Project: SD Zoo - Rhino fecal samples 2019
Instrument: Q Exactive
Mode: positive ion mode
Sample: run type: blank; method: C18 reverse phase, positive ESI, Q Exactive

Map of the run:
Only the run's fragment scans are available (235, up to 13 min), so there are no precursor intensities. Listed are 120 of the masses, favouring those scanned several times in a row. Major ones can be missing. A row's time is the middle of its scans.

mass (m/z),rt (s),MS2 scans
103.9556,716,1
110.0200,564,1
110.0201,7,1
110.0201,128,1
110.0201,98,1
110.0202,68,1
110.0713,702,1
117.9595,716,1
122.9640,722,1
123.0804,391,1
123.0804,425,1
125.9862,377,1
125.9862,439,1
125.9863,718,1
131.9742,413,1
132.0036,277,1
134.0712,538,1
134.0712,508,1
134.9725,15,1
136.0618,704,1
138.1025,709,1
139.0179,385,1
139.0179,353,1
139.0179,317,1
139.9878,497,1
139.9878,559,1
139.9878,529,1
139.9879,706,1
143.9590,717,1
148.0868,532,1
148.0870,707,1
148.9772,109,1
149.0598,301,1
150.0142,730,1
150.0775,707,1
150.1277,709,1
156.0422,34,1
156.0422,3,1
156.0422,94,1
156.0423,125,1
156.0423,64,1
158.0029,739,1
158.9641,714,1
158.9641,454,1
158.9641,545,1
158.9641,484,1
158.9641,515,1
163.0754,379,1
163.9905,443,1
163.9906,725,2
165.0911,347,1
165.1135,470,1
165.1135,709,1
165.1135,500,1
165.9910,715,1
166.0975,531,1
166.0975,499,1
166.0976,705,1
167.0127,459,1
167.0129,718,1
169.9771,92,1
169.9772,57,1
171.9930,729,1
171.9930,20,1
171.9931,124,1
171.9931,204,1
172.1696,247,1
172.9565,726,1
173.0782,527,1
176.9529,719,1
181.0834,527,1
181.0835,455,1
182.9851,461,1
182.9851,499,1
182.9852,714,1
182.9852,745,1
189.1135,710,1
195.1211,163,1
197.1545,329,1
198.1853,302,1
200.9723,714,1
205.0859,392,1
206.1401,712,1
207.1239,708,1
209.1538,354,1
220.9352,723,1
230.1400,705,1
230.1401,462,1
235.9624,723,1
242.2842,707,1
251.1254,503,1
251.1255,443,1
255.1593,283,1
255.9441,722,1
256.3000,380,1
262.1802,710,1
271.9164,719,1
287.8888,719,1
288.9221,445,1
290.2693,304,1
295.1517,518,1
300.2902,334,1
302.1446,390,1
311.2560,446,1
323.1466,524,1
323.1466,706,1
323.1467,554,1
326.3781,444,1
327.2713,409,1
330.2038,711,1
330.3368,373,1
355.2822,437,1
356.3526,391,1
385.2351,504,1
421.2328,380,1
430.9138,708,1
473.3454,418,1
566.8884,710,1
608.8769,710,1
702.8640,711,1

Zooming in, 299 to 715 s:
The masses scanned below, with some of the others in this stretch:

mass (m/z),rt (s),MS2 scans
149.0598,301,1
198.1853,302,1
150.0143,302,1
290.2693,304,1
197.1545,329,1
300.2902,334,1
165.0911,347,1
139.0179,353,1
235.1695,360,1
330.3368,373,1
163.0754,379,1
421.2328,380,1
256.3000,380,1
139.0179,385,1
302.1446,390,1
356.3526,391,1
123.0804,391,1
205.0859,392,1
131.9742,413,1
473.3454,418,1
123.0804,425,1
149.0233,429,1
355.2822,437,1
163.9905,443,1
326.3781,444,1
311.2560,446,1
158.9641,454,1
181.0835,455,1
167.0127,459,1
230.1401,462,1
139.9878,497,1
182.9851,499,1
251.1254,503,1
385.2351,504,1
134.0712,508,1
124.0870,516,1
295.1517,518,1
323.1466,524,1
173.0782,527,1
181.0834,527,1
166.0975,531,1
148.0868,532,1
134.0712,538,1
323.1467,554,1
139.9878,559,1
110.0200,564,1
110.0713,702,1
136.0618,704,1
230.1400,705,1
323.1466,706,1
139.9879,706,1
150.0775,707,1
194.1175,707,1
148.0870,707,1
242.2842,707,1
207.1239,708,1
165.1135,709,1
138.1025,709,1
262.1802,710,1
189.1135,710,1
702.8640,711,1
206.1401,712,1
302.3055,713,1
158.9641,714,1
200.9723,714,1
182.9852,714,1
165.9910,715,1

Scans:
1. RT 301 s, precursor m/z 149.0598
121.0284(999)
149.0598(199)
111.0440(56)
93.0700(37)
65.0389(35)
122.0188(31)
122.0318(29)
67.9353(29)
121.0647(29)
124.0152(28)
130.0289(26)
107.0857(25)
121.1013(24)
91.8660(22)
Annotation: Tentative composition C9H9O2+. Possibly formed in the source. Estimated probability 0.69.
Peaks:
  111.0440 = C6H7O2+
  121.0284 = C7H5O2+
  149.0598 = C9H9O2+ precursor

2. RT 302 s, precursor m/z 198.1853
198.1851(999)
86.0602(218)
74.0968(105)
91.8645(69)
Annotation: Likely formula C12H23NO ([M+H]+, ion C12H24NO+). Estimated probability 0.91.
Candidates for C12H23NO [M+H]+, with the chance of each:
  N-Octyl-2-pyrrolidone, CCCCCCCCN1CCCC1=O, p=0.10
  N,N-dibutylbut-3-enamide, C=CCC(=O)N(CCCC)CCCC, p=0.03
  other, p=0.87
Peaks:
  74.0968 = C4H12N+
  86.0602 = C4H8NO+
  198.1851 = C12H24NO+ precursor

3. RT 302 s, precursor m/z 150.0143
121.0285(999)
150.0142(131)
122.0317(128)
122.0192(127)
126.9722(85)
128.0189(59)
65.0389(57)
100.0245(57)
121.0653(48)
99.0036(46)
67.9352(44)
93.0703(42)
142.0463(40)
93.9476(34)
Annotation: Mass differences fit CO to 122.0192.

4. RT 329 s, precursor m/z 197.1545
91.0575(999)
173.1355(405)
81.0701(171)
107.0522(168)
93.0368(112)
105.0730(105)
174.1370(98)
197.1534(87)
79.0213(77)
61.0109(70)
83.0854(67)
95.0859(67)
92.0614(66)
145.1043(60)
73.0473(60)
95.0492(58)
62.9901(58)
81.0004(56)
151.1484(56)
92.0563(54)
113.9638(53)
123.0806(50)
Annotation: Tentative composition C12H21O2+. Much of the strong signal is not assigned to this ion.

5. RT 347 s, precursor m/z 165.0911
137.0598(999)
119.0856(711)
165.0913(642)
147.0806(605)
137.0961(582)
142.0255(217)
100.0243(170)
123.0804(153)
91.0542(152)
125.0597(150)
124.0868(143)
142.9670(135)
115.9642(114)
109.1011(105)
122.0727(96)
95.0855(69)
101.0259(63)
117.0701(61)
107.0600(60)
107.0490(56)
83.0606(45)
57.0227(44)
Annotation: The ion is C10H13O2+. Estimated probability 1.00.
Peaks:
  91.0542 = C7H7+
  95.0855 = C7H11+
  107.0490 = C7H7O+
  109.1011 = C8H13+
  117.0701 = C9H9+
  119.0856 = C9H11+
  123.0804 = C8H11O+
  125.0597 = C7H9O2+
  137.0598 = C8H9O2+
  137.0961 = C9H13O+
  147.0806 = C10H11O+
  165.0913 = C10H13O2+ precursor

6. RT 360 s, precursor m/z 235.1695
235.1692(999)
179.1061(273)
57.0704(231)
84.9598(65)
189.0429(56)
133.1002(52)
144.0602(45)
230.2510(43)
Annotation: Likely formula C15H22O2 ([M+H]+, ion C15H23O2+). This scan alone may not settle the call. Estimated probability 0.81.
Peaks:
  57.0704 = C4H9+
  179.1061 = C11H15O2+
  235.1692 = C15H23O2+ precursor

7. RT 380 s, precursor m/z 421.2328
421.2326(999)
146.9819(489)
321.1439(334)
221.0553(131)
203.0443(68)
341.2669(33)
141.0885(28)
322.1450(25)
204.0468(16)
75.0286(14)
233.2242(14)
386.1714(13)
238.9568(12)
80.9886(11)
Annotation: Likely formula C18H39O7P ([M+Na]+, ion C18H39NaO7P+). Estimated probability 1.00.
Candidates for C18H39O7P [M+Na]+, with the chance of each:
  Tri(butoxyethyl)phosphate, CCCCOCCOP(=O)(OCCOCCCC)OCCOCCCC, p=0.17
  other, p=0.83
Peaks:
  141.0885 = C6H14NaO2+
  146.9819 = C2H5NaO4P+
  203.0443 = C6H13NaO4P+
  221.0553 = C6H15NaO5P+
  321.1439 = C12H27NaO6P+
  341.2669 = C18H38NaO4+
  421.2326 = C18H39NaO7P+ precursor

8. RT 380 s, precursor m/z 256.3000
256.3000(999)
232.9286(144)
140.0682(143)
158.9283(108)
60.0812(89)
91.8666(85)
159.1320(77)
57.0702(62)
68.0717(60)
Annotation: Tentative composition C17H38N+.

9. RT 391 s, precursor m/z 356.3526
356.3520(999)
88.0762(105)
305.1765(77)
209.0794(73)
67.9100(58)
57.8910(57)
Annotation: The ion is C22H46NO2+.

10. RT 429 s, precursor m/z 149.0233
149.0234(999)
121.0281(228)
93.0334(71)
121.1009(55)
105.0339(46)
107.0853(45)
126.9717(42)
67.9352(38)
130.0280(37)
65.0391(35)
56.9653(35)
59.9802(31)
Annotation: The ion is C8H5O3+. Estimated probability 0.99.
Peaks:
  65.0391 = C5H5+
  93.0334 = C6H5O+
  105.0339 = C7H5O+
  121.0281 = C7H5O2+
  149.0234 = C8H5O3+ precursor

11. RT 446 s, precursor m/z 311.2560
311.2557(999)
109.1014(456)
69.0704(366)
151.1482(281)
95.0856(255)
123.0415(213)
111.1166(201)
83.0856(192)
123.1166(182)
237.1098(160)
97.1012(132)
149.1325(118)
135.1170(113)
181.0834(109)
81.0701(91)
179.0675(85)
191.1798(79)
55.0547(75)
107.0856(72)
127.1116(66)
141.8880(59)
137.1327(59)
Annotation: Unassigned.

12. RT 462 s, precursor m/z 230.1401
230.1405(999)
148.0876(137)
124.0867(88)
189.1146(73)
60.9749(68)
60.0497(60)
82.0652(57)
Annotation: The ion is C12H16N5+. Estimated probability 0.99. Likely class: Diazines.
Peaks:
  82.0652 = C5H8N+
  124.0867 = C6H10N3+
  148.0876 = C8H10N3+
  230.1405 = C12H16N5+ precursor

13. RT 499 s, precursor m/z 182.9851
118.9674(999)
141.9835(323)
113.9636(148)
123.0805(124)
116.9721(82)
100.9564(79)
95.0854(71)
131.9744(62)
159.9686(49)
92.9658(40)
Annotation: Likely inorganic or metal-containing ion. Estimated probability 0.80.

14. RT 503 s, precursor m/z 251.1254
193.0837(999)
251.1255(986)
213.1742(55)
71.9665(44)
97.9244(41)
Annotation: The ion is C12H20NaO4+. Estimated probability 0.96.
Peaks:
  193.0837 = C9H14NaO3+
  251.1255 = C12H20NaO4+ precursor

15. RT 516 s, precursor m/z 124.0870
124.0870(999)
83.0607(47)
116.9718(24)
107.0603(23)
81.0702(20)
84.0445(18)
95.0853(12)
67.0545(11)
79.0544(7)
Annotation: The ion is C6H10N3+. Estimated probability 1.00. Likely class: Diazines.
Peaks:
  67.0545 = C5H7+
  83.0607 = C4H7N2+
  107.0603 = C6H7N2+
  124.0870 = C6H10N3+ precursor

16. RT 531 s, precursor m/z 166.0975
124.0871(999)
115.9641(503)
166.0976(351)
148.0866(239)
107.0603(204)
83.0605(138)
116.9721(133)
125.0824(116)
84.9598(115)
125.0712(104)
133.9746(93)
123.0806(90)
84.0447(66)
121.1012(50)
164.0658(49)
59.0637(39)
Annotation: Likely formula C8H11N3O ([M+H]+, ion C8H12N3O+). Estimated probability 0.94.
Peaks:
  83.0605 = C4H7N2+
  84.0447 = C4H6NO+
  107.0603 = C6H7N2+
  124.0871 = C6H10N3+
  125.0712 = C6H9N2O+
  148.0866 = C8H10N3+
  166.0976 = C8H12N3O+ precursor

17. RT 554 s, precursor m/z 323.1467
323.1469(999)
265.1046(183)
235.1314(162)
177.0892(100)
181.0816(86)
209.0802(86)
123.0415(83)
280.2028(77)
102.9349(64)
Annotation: Likely formula C15H24O6 ([M+Na]+, ion C15H24NaO6+). Estimated probability 0.94.
Peaks:
  123.0415 = C5H8NaO2+
  177.0892 = C9H14NaO2+
  209.0802 = C11H13O4+
  235.1314 = C12H20NaO3+
  265.1046 = C12H18NaO5+
  323.1469 = C15H24NaO6+ precursor

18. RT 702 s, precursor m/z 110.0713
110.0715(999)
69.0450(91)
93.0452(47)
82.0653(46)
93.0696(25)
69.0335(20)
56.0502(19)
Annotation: The ion is C5H8N3+. Estimated probability 1.00.
Peaks:
  56.0502 = C3H6N+
  69.0450 = C3H5N2+
  93.0452 = C5H5N2+
  110.0715 = C5H8N3+ precursor

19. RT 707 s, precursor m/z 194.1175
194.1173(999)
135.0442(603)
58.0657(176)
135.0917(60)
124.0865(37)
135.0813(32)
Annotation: Likely formula C11H15NO2 ([M+H]+, ion C11H16NO2+). Estimated probability 0.92.
Candidates for C11H15NO2 [M+H]+, with the chance of each:
  1,3-Benzodioxolylbutanamine, CCC(N)Cc1ccc2c(c1)OCO2, p=0.11
  CNC(C)Cc1cccc(C(=O)O)c1 (in silico), p=0.05
  3-[[ethyl(methyl)amino]methyl]benzoic acid, CCN(C)Cc1cccc(C(=O)O)c1, p=0.04
  other, p=0.80
Peaks:
  58.0657 = C3H8N+
  135.0442 = C8H7O2+
  135.0813 = C9H11O+
  194.1173 = C11H16NO2+ precursor

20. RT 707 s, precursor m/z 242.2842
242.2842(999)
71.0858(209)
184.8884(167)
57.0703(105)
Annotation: The ion is C16H36N+. Estimated probability 1.00.
Peaks:
  57.0703 = C4H9+
  71.0858 = C5H11+
  242.2842 = C16H36N+ precursor

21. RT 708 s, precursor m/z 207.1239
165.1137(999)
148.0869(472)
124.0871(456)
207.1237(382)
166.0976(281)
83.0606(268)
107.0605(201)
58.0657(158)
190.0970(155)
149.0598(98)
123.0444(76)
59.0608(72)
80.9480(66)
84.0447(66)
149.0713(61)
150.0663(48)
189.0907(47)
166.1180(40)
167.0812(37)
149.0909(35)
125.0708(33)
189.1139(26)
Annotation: The ion is C10H15N4O+. Estimated probability 1.00.
Peaks:
  58.0657 = C3H8N+
  59.0608 = C2H7N2+
  83.0606 = C4H7N2+
  84.0447 = C4H6NO+
  107.0605 = C6H7N2+
  124.0871 = C6H10N3+
  148.0869 = C8H10N3+
  149.0713 = C8H9N2O+
  150.0663 = C7H8N3O+
  165.1137 = C8H13N4+
  166.0976 = C8H12N3O+
  190.0970 = C10H12N3O+
  207.1237 = C10H15N4O+ precursor

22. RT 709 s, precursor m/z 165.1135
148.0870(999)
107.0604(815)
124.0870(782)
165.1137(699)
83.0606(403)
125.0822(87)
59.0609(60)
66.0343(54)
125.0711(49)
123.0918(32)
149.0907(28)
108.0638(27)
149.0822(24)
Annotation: The ion is C8H13N4+. Estimated probability 1.00.
Peaks:
  59.0609 = C2H7N2+
  66.0343 = C4H4N+
  83.0606 = C4H7N2+
  107.0604 = C6H7N2+
  124.0870 = C6H10N3+
  125.0822 = C5H9N4+
  148.0870 = C8H10N3+
  165.1137 = C8H13N4+ precursor

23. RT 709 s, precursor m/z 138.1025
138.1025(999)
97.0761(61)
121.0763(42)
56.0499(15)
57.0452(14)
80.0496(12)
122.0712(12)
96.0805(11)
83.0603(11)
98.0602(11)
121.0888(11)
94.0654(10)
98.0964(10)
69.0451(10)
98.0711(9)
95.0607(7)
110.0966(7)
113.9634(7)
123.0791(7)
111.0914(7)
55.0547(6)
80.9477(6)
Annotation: The ion is C7H12N3+. Estimated probability 1.00.
Peaks:
  55.0547 = C4H7+
  56.0499 = C3H6N+
  57.0452 = C2H5N2+
  69.0451 = C3H5N2+
  80.0496 = C5H6N+
  83.0603 = C4H7N2+
  94.0654 = C6H8N+
  95.0607 = C5H7N2+
  96.0805 = C6H10N+
  97.0761 = C5H9N2+
  98.0711 = C4H8N3+
  98.0964 = C6H12N+
  111.0914 = C6H11N2+
  121.0763 = C7H9N2+
  122.0712 = C6H8N3+
  138.1025 = C7H12N3+ precursor

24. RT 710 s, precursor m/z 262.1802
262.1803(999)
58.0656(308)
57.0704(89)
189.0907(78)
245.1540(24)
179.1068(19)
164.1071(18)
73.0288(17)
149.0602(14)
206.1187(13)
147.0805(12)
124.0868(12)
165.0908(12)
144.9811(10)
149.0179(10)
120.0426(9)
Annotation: The ion is C16H24NO2+. Estimated probability 1.00.
Peaks:
  57.0704 = C4H9+
  58.0656 = C3H8N+
  73.0288 = C3H5O2+
  149.0602 = C9H9O2+
  164.1071 = C10H14NO+
  179.1068 = C11H15O2+
  189.0907 = C12H13O2+
  245.1540 = C16H21O2+
  262.1803 = C16H24NO2+ precursor

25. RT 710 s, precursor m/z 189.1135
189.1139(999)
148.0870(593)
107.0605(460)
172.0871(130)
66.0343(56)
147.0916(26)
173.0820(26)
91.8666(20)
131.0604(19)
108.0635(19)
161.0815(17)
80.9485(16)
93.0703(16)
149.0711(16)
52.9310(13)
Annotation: The ion is C10H13N4+. Estimated probability 0.99.
Peaks:
  66.0343 = C4H4N+
  107.0605 = C6H7N2+
  147.0916 = C9H11N2+
  148.0870 = C8H10N3+
  172.0871 = C10H10N3+
  173.0820 = C9H9N4+
  189.1139 = C10H13N4+ precursor

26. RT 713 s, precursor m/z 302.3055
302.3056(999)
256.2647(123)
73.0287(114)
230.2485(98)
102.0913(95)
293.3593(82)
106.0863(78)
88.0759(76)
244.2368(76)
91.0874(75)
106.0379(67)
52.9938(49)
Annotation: The ion is C18H40NO2+. Estimated probability 1.00.
Peaks:
  73.0287 = C3H5O2+
  88.0759 = C4H10NO+
  102.0913 = C5H12NO+
  106.0863 = C4H12NO2+
  230.2485 = C14H32NO+
  256.2647 = C16H34NO+
  302.3056 = C18H40NO2+ precursor

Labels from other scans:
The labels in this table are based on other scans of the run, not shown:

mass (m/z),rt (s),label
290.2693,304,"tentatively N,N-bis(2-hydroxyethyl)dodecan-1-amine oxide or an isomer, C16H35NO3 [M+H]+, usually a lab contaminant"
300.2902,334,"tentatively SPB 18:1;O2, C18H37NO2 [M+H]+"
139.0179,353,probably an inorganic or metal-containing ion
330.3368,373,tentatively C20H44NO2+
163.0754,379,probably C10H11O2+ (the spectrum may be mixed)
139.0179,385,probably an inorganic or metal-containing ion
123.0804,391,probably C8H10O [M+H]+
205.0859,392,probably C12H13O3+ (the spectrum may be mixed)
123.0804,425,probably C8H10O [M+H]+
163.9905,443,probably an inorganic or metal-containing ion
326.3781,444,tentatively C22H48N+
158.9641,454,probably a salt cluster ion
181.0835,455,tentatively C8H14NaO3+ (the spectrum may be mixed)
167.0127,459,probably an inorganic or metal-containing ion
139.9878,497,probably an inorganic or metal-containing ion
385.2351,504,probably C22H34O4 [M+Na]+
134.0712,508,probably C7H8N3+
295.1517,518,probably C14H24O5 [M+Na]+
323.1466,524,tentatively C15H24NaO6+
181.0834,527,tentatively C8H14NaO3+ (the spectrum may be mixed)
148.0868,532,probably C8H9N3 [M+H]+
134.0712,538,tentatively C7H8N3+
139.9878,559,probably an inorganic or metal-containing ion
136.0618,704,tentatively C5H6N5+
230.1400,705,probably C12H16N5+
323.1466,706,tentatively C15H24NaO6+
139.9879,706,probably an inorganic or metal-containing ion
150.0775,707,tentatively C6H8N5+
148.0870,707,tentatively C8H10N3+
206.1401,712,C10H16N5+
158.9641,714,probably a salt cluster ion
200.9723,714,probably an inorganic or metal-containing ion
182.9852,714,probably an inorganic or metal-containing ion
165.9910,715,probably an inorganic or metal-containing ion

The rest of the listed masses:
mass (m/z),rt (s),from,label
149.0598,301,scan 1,tentatively C9H9O2+
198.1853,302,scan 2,probably C12H23NO [M+H]+
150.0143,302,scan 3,unknown
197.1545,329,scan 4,tentatively C12H21O2+ (the spectrum may be mixed)
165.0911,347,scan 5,C10H13O2+
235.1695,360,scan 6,probably C15H22O2 [M+H]+
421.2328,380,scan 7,probably C18H39O7P [M+Na]+
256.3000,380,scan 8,tentatively C17H38N+
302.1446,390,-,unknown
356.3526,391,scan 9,probably C22H46NO2+
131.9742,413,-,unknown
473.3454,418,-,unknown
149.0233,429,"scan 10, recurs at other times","C8H5O3+ (perhaps background, or a peak's tail)"
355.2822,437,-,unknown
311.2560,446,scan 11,unknown
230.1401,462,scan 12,C12H16N5+
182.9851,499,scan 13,probably an inorganic or metal-containing ion
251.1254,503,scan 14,C12H20NaO4+
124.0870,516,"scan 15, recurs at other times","C6H10N3+ (perhaps background, or a peak's tail)"
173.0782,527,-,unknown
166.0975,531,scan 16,probably C8H11N3O [M+H]+
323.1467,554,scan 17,probably C15H24O6 [M+Na]+
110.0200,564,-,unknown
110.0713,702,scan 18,C5H8N3+
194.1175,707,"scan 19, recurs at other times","probably C11H15NO2 [M+H]+ (perhaps background, or a peak's tail)"
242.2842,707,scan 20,C16H36N+
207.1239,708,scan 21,C10H15N4O+
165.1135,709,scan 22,C8H13N4+
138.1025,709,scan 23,C7H12N3+
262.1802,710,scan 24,C16H24NO2+
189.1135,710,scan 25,C10H13N4+
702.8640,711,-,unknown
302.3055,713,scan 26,C18H40NO2+